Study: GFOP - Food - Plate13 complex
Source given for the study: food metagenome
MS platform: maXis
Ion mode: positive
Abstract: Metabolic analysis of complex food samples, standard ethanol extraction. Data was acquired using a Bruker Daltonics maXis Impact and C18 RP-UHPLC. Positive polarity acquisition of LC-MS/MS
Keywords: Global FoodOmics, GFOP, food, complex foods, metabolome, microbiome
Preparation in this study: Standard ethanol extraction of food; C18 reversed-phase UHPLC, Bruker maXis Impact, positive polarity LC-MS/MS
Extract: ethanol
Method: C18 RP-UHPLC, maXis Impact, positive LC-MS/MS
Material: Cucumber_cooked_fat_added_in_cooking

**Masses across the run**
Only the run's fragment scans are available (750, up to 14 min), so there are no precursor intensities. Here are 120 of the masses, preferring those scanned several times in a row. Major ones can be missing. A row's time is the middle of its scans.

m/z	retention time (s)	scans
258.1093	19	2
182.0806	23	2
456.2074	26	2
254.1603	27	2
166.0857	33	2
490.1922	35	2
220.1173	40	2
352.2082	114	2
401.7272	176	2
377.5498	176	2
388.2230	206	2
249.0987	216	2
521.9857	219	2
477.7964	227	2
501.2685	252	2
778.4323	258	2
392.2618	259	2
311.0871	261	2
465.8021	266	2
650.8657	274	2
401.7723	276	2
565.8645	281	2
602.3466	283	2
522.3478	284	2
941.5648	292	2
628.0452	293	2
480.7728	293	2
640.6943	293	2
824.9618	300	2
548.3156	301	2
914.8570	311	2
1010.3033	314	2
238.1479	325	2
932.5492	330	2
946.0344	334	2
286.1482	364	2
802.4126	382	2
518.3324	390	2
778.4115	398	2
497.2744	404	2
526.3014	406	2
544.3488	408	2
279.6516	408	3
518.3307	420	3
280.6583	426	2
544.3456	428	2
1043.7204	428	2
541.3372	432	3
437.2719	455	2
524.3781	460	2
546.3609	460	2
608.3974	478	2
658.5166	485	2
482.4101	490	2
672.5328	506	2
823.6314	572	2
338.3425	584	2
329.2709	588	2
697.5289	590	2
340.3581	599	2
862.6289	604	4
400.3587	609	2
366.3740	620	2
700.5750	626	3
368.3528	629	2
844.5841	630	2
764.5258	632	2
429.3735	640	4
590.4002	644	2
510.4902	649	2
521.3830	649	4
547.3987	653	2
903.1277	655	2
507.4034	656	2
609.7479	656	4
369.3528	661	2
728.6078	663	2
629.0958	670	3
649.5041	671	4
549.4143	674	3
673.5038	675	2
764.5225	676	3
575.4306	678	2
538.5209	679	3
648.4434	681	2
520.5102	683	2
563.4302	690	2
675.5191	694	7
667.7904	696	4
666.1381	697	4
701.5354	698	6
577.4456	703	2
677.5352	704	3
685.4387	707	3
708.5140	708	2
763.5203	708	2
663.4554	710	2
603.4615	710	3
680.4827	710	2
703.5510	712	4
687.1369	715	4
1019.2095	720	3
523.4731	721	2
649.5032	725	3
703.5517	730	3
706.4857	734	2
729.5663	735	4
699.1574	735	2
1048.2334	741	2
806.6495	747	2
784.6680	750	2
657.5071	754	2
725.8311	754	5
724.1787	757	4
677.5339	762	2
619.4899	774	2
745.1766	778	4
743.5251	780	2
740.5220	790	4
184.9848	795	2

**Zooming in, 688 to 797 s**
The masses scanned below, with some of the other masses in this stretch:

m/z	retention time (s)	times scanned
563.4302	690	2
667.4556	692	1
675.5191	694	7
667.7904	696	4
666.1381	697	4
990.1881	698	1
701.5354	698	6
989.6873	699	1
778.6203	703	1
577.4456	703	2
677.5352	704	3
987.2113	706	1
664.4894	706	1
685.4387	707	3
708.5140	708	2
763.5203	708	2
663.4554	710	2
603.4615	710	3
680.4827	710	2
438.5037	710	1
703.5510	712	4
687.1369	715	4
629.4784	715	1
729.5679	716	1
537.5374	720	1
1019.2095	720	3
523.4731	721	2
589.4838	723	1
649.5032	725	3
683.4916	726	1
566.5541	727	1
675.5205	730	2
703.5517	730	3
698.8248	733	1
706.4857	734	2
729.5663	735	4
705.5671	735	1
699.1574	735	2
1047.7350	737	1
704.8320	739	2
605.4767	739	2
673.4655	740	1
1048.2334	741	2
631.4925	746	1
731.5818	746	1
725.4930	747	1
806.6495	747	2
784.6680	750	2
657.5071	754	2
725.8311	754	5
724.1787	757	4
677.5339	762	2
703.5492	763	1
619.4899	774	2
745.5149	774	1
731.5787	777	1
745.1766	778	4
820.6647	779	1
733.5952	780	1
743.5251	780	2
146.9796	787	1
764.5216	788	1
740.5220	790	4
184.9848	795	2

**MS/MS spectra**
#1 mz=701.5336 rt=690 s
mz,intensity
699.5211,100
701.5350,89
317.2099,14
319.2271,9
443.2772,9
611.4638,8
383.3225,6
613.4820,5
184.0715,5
Best ion formula, uncertain: C41H74NaO7+. A better scan would help confirm this.

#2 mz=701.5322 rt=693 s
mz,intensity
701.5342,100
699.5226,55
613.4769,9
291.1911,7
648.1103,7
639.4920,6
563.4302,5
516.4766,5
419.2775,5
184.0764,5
Best ion formula, uncertain: C41H74NaO7+. A better scan would help confirm this.

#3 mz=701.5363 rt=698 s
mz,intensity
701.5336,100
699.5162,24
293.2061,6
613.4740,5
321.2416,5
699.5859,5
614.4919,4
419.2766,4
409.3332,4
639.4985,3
Best ion formula, uncertain: C41H74NaO7+. A better scan would help confirm this. Estimated probability 0.80.
Peaks:
701.5336: C41H74NaO7+ precursor
613.4740: C37H66NaO5+ (loss of C4H8O2)
293.2061: C16H30NaO3+

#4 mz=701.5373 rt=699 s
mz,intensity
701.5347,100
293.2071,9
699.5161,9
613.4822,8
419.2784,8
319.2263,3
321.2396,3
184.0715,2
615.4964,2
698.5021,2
Best ion formula, uncertain: C41H74NaO7+.
Peaks:
701.5347: C41H74NaO7+ precursor
293.2071: C16H30NaO3+

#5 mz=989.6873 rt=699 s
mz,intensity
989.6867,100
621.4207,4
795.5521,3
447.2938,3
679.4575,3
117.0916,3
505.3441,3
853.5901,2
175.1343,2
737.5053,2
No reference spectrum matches. No formula scored well.

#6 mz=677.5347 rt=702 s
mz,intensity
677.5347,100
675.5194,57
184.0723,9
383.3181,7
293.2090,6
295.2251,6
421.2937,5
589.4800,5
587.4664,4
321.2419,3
Best ion formula, uncertain: C39H74NaO7+.

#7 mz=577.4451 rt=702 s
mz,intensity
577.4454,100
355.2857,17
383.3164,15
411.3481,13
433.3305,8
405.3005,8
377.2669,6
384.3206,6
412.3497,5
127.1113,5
Likely formula C33H62O6 ([M+Na]+, ion C33H62NaO6+). Estimated probability 1.00. Class: Glycerolipids.
Peaks:
577.4454: C33H62NaO6+ precursor
433.3305: C25H46NaO4+ (loss of C8H16O2)
405.3005: C23H42NaO4+ (loss of C10H20O2)
377.2669: C21H38NaO4+
127.1113: C8H15O+

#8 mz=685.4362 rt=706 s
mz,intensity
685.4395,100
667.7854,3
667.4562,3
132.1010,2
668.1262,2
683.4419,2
Best ion formula, uncertain: C42H63NaO4P+. Another ion of the same compound would help confirm this.

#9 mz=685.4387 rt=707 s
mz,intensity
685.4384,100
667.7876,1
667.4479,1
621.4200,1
Ion formula C42H63NaO4P+; adduct and structure open. Another ion of the same compound would help confirm this.

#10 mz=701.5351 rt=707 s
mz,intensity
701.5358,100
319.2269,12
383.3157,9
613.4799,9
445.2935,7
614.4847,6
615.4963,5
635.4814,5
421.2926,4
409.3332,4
Best ion formula, uncertain: C41H74NaO7+.
Peaks:
701.5358: C41H74NaO7+ precursor
445.2935: C25H42NaO5+

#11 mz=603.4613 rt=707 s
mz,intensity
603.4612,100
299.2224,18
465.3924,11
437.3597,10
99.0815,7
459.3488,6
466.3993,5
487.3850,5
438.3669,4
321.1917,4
Best ion formula, uncertain: C35H64NaO6+.
Peaks:
603.4612: C35H64NaO6+ precursor
459.3488: C27H48NaO4+ (loss of C8H16O2)
99.0815: C6H11O+

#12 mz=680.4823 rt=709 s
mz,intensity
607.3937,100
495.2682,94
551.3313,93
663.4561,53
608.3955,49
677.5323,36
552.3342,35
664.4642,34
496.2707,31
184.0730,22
Best ion formula, uncertain: C42H67NO4P+. Estimated probability 0.86.
Peaks:
663.4561: C42H64O4P+ (loss of NH3)
607.3937: C38H56O4P+ (loss of C4H11N)
551.3313: C34H48O4P+ (loss of C8H19N)
495.2682: C30H40O4P+ (loss of C12H27N)
184.0730: C5H15NO4P+

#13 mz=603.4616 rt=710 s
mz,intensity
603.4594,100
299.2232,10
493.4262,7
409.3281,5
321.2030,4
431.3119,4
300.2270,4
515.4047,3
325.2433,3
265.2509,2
Best ion formula, uncertain: C35H64NaO6+.
Peaks:
603.4594: C35H64NaO6+ precursor
431.3119: C25H44NaO4+ (loss of C10H20O2)
299.2232: C17H31O4+

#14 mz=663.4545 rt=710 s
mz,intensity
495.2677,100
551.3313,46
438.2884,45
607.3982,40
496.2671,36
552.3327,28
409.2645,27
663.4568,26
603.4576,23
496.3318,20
Tentatively Tris(2,4-di-tert-butylphenyl)phosphate, CC(C)(C)c1ccc(OP(=O)(Oc2ccc(C(C)(C)C)cc2C(C)(C)C)Oc2ccc(C(C)(C)C)cc2C(C)(C)C)c(C(C)(C)C)c1 (C42H63O4P, [M+H]+). Estimated probability 0.55.
Possible structures for C42H63O4P [M+H]+ (probability):
Tris(2,4-di-tert-butylphenyl)phosphate, CC(C)(C)c1ccc(OP(=O)(Oc2ccc(C(C)(C)C)cc2C(C)(C)C)Oc2ccc(C(C)(C)C)cc2C(C)(C)C)c(C(C)(C)C)c1, p=0.55
tris(2,6-ditert-butylphenyl) phosphate, CC(C)(C)c1cccc(C(C)(C)C)c1OP(=O)(Oc1c(C(C)(C)C)cccc1C(C)(C)C)Oc1c(C(C)(C)C)cccc1C(C)(C)C, p=0.07
tris(3,5-ditert-butylphenyl) phosphate, CC(C)(C)c1cc(OP(=O)(Oc2cc(C(C)(C)C)cc(C(C)(C)C)c2)Oc2cc(C(C)(C)C)cc(C(C)(C)C)c2)cc(C(C)(C)C)c1, p=0.05
none of these, p=0.33
Peaks:
663.4568: C42H64O4P+ precursor
607.3982: C38H56O4P+ (loss of C4H8)
551.3313: C34H48O4P+ (loss of C8H16)
495.2677: C30H40O4P+ (loss of C12H24)

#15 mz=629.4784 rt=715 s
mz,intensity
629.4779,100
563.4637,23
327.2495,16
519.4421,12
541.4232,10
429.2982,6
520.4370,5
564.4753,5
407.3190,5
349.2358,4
Best ion formula, uncertain: C37H66NaO6+.
Peaks:
629.4779: C37H66NaO6+ precursor
429.2982: C25H42NaO4+
407.3190: C25H43O4+

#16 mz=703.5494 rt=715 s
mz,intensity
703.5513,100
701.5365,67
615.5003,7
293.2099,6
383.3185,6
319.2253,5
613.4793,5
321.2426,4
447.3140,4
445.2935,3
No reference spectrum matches. Formula candidates: C43H75O7+ 0.25.

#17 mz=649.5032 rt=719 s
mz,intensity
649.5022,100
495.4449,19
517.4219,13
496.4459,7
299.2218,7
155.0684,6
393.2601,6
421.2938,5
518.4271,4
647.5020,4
Best ion formula, uncertain: C37H70NaO7+.
Peaks:
649.5022: C37H70NaO7+ precursor
517.4219: C31H58NaO4+ (loss of C6H12O3)
495.4449: C31H59O4+ (loss of C6H11NaO3)
421.2938: C23H42NaO5+
393.2601: C21H38NaO5+

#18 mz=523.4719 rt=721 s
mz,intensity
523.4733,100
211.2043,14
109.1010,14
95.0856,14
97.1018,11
Ion formula C33H63O4+; adduct and structure open. Estimated probability 0.90. Class: Glycerolipids. A better scan would help confirm this.
Peaks:
523.4733: C33H63O4+ precursor
211.2043: C14H27O+
109.1010: C8H13+
97.1018: C7H13+
95.0856: C7H11+

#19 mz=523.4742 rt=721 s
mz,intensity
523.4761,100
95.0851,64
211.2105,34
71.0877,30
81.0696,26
Ion formula C33H63O4+; adduct and structure open. Estimated probability 0.92. Class: Glycerolipids.
Peaks:
523.4761: C33H63O4+ precursor
95.0851: C7H11+
81.0696: C6H9+

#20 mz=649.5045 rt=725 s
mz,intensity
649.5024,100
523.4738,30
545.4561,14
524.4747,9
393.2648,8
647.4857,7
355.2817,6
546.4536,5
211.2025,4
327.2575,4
Best ion formula, uncertain: C37H70NaO7+.
Peaks:
649.5024: C37H70NaO7+ precursor
393.2648: C21H38NaO5+

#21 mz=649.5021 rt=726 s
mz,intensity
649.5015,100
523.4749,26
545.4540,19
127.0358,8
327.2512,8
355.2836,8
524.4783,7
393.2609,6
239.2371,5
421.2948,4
Best ion formula, uncertain: C37H70NaO7+.
Peaks:
649.5015: C37H70NaO7+ precursor
421.2948: C23H42NaO5+
393.2609: C21H38NaO5+
239.2371: C16H31O+
127.0358: C4H8NaO3+

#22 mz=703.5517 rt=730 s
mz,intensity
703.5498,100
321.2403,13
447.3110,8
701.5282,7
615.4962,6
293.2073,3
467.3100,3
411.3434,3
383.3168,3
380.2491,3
Best ion formula, uncertain: C41H76NaO7+.
Peaks:
703.5498: C41H76NaO7+ precursor
447.3110: C25H44NaO5+
293.2073: C16H30NaO3+

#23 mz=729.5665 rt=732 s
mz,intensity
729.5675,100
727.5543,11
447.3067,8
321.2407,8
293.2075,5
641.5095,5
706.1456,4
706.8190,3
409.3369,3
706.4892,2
Best ion formula, uncertain: C43H78NaO7+.

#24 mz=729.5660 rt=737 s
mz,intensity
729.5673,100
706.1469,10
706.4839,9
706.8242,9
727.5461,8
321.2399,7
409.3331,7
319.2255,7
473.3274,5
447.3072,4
Best ion formula, uncertain: C43H78NaO7+. A better scan would help confirm this. Estimated probability 0.85.
Peaks:
729.5673: C43H78NaO7+ precursor
473.3274: C27H46NaO5+

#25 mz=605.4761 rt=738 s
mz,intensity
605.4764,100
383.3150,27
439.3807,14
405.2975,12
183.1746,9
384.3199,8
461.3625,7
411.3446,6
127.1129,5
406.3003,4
Likely formula C35H66O6 ([M+Na]+, ion C35H66NaO6+). Estimated probability 0.99.
Peaks:
605.4764: C35H66NaO6+ precursor
461.3625: C27H50NaO4+ (loss of C8H16O2)
405.2975: C23H42NaO4+
183.1746: C12H23O+
127.1129: C8H15O+

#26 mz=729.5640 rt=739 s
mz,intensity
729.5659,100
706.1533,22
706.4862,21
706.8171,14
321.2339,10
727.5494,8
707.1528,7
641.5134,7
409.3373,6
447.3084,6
Best ion formula, uncertain: C43H78NaO7+. A better scan would help confirm this.

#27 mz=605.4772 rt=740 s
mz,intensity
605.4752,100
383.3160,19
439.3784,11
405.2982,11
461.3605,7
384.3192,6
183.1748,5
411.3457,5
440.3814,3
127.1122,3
Likely formula C35H66O6 ([M+Na]+, ion C35H66NaO6+). Estimated probability 0.99.
Peaks:
605.4752: C35H66NaO6+ precursor
461.3605: C27H50NaO4+ (loss of C8H16O2)
405.2982: C23H42NaO4+
183.1748: C12H23O+
127.1122: C8H15O+

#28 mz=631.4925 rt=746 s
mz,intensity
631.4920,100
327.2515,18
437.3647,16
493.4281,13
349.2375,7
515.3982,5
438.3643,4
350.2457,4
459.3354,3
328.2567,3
Best ion formula, uncertain: C37H68NaO6+.

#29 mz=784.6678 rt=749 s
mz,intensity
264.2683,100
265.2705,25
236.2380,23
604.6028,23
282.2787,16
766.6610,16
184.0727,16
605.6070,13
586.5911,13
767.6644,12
Lipid: HexCer 18:1;O2/22:0 (C46H89NO8, [M+H]+).
Peaks:
766.6610: C46H88NO7+ (loss of H2O)
605.6070: C44H77+
604.6028: C40H78NO2+ (loss of C6H12O6)
586.5911: C40H76NO+ (loss of C6H14O7)
282.2787: C18H36NO+
264.2683: C18H34N+
236.2380: C16H30N+

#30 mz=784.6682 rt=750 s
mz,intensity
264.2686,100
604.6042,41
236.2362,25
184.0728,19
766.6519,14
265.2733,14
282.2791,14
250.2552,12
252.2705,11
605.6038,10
hexosylceramide; HexCer 18:1;O2/22:0; C46H89NO8; [M+H]+.
Peaks:
766.6519: C46H88NO7+ (loss of H2O)
605.6038: C44H77+
604.6042: C40H78NO2+ (loss of C6H12O6)
282.2791: C18H36NO+
264.2686: C18H34N+
252.2705: C17H34N+
250.2552: C17H32N+
236.2362: C16H30N+

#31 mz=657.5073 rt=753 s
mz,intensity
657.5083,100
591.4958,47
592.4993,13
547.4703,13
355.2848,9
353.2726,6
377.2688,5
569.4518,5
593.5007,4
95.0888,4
Likely formula C39H70O6 ([M+Na]+, ion C39H70NaO6+). Estimated probability 0.92.
Peaks:
657.5083: C39H70NaO6+ precursor
353.2726: C21H37O4+

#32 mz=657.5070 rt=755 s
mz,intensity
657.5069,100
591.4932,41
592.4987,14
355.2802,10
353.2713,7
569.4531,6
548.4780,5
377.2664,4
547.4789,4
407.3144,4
Likely formula C39H70O6 ([M+Na]+, ion C39H70NaO6+). Estimated probability 0.94. Class: Glycerolipids.
Peaks:
657.5069: C39H70NaO6+ precursor
547.4789: C37H64NaO+ (loss of C2H6O5)
353.2713: C21H37O4+

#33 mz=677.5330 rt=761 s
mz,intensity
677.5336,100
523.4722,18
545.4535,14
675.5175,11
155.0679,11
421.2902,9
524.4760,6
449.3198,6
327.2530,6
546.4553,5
Best ion formula, uncertain: C39H74NaO7+.
Peaks:
677.5336: C39H74NaO7+ precursor
545.4535: C33H62NaO4+ (loss of C6H12O3)
449.3198: C25H46NaO5+
421.2902: C23H42NaO5+
155.0679: C6H12NaO3+

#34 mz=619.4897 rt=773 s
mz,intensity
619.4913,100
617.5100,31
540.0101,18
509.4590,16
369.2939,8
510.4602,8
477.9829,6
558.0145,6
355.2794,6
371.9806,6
Ion formula C36H68NaO6+; adduct and structure open. A better scan would help confirm this.

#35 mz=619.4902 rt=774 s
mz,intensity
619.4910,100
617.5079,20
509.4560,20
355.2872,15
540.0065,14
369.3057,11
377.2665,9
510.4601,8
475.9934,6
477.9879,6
Ion formula C36H68NaO6+; adduct and structure open.

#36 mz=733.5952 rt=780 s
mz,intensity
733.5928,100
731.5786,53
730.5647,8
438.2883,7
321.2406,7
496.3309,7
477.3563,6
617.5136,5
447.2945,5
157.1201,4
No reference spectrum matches. Formula candidates: C40H81N2O9+ 0.09.

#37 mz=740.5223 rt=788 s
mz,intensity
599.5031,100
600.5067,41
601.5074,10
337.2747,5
Level 3: PE 36:4 | C41H74NO8P | [M+H]+.
Peaks:
599.5031: C39H67O4+ (loss of C2H8NO4P)
337.2747: C21H37O3+

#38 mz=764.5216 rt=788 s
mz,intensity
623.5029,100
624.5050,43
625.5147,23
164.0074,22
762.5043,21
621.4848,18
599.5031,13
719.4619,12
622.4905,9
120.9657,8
Best ion formula, uncertain: C43H75NO8P+. Estimated probability 0.84.
Peaks:
719.4619: C41H68O8P+ (loss of C2H7N)
623.5029: C41H67O4+ (loss of C2H8NO4P)
599.5031: C39H67O4+ (loss of C4H8NO4P)

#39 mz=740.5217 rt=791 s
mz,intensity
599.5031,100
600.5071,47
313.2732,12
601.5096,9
Lipid: PE 36:4 (C41H74NO8P, [M+H]+).
Peaks:
599.5031: C39H67O4+ (loss of C2H8NO4P)
313.2732: C19H37O3+

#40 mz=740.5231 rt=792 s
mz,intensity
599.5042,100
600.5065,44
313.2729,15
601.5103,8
Lipid: PE 36:4 (C41H74NO8P, [M+H]+).
Peaks:
599.5042: C39H67O4+ (loss of C2H8NO4P)
313.2729: C19H37O3+

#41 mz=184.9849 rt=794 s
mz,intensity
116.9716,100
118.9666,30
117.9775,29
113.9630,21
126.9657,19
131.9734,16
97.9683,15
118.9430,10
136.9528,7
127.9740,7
Likely inorganic or metal-containing ion. Estimated probability 0.80.

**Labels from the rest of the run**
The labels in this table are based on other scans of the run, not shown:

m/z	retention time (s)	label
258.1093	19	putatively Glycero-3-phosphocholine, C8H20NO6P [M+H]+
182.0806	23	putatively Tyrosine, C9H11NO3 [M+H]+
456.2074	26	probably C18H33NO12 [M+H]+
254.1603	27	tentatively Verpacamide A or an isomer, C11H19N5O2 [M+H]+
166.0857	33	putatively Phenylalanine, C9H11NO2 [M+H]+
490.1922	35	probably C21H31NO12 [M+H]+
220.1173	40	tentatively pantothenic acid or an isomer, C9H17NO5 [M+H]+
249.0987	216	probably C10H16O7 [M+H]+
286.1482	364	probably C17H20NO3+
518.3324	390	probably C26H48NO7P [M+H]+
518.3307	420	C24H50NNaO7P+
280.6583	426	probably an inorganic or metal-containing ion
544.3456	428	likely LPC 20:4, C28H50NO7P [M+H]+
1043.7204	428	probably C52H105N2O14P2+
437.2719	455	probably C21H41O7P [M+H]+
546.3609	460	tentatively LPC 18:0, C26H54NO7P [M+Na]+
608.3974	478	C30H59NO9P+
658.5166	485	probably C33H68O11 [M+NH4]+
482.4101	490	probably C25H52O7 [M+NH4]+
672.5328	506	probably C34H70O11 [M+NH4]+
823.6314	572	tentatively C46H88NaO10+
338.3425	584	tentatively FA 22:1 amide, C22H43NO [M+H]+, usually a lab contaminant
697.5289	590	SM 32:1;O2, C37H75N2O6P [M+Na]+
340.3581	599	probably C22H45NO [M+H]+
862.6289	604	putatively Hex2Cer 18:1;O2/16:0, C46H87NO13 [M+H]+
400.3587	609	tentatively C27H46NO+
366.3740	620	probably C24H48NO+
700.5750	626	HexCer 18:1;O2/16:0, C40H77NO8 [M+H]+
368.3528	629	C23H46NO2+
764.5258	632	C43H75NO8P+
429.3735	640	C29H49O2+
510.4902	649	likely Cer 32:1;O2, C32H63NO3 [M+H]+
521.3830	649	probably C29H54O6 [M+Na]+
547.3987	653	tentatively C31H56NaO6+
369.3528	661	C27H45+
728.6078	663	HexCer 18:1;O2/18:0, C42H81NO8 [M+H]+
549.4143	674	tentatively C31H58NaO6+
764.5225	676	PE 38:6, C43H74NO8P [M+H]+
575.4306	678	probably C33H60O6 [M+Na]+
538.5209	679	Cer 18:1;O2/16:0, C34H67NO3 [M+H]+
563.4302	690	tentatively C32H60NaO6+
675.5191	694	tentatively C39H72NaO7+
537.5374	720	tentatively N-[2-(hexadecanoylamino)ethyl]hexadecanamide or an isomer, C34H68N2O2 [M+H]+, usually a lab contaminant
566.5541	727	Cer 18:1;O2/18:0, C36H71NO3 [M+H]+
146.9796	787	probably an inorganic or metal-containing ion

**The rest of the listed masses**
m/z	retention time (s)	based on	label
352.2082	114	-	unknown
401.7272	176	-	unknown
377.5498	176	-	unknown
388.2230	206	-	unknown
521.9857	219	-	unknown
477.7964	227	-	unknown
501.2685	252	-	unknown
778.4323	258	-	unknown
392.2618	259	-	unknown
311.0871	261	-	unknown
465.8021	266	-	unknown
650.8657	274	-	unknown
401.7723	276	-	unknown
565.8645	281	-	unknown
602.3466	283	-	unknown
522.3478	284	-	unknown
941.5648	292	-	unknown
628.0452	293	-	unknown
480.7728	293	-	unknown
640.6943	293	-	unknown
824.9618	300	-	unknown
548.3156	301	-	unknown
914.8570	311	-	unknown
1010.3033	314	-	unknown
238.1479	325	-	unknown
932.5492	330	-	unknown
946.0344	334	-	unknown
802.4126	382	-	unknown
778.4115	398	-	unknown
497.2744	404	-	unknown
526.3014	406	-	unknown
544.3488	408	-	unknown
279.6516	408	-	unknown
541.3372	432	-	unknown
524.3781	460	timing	probably [M+H]+ of the molecule that gives 546.3609 (tentatively LPC 18:0)
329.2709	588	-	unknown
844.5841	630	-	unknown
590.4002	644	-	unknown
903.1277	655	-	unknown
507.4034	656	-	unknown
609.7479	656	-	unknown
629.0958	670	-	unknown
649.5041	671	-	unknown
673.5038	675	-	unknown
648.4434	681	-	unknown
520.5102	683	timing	probably [M+H-H2O]+ of the molecule that gives 538.5209 (Cer 18:1;O2/16:0)
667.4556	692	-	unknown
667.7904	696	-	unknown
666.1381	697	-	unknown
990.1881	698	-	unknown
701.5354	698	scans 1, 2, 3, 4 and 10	tentatively C41H74NaO7+
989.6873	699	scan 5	unknown
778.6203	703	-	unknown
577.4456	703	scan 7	probably C33H62O6 [M+Na]+
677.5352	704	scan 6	tentatively C39H74NaO7+
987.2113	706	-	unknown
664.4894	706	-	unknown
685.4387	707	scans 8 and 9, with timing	probably [M+Na]+ of the molecule that gives 663.4554 (tentatively Tris(2,4-di-tert-butylphenyl)phosphate), usually a lab contaminant
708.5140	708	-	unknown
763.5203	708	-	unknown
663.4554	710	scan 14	tentatively Tris(2,4-di-tert-butylphenyl)phosphate, C42H63O4P [M+H]+, usually a lab contaminant
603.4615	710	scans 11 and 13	tentatively C35H64NaO6+
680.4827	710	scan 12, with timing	probably [M+NH4]+ of the molecule that gives 663.4554 (tentatively Tris(2,4-di-tert-butylphenyl)phosphate), usually a lab contaminant
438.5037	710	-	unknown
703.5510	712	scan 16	unknown
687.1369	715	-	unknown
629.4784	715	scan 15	tentatively C37H66NaO6+
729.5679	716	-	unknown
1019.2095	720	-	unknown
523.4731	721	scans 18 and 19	probably C33H63O4+
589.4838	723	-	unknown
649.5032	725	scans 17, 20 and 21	tentatively C37H70NaO7+
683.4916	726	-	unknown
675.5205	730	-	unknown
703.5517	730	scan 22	tentatively C41H76NaO7+
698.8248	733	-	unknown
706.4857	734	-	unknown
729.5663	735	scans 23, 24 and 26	tentatively C43H78NaO7+
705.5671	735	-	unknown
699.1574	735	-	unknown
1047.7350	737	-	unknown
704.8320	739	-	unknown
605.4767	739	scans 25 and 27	probably C35H66O6 [M+Na]+
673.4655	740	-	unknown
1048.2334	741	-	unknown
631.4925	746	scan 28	tentatively C37H68NaO6+
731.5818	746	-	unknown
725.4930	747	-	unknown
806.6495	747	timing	probably [M+Na]+ of the molecule that gives 784.6680 (HexCer 18:1;O2/22:0)
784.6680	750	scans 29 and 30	HexCer 18:1;O2/22:0, C46H89NO8 [M+H]+
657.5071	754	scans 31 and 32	probably C39H70O6 [M+Na]+
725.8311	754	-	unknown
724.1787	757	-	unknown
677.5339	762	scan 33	tentatively C39H74NaO7+
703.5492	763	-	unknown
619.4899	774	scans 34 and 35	probably C36H68NaO6+
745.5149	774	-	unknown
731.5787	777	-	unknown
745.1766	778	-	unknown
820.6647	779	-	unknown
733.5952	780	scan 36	unknown
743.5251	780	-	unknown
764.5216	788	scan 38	tentatively C43H75NO8P+
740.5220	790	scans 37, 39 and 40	PE 36:4, C41H74NO8P [M+H]+
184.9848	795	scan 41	probably an inorganic or metal-containing ion

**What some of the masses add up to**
- At 460 s, 2 masses probably come from one molecule, tentatively LPC 18:0 (C26H54NO7P): 546.3609 [M+Na]+ and 524.3781 [M+H]+.
- At 679 s, 2 masses probably come from one molecule, Cer 18:1;O2/16:0 (C34H67NO3): 538.5209 [M+H]+ and 520.5102 [M+H-H2O]+.
- At 710 s, 3 masses probably come from one molecule, tentatively Tris(2,4-di-tert-butylphenyl)phosphate (C42H63O4P), usually a lab contaminant: 663.4554 [M+H]+, 685.4387 [M+Na]+ and 680.4827 [M+NH4]+.
- At 750 s, 2 masses probably come from one molecule, HexCer 18:1;O2/22:0 (C46H89NO8): 784.6680 [M+H]+ and 806.6495 [M+Na]+.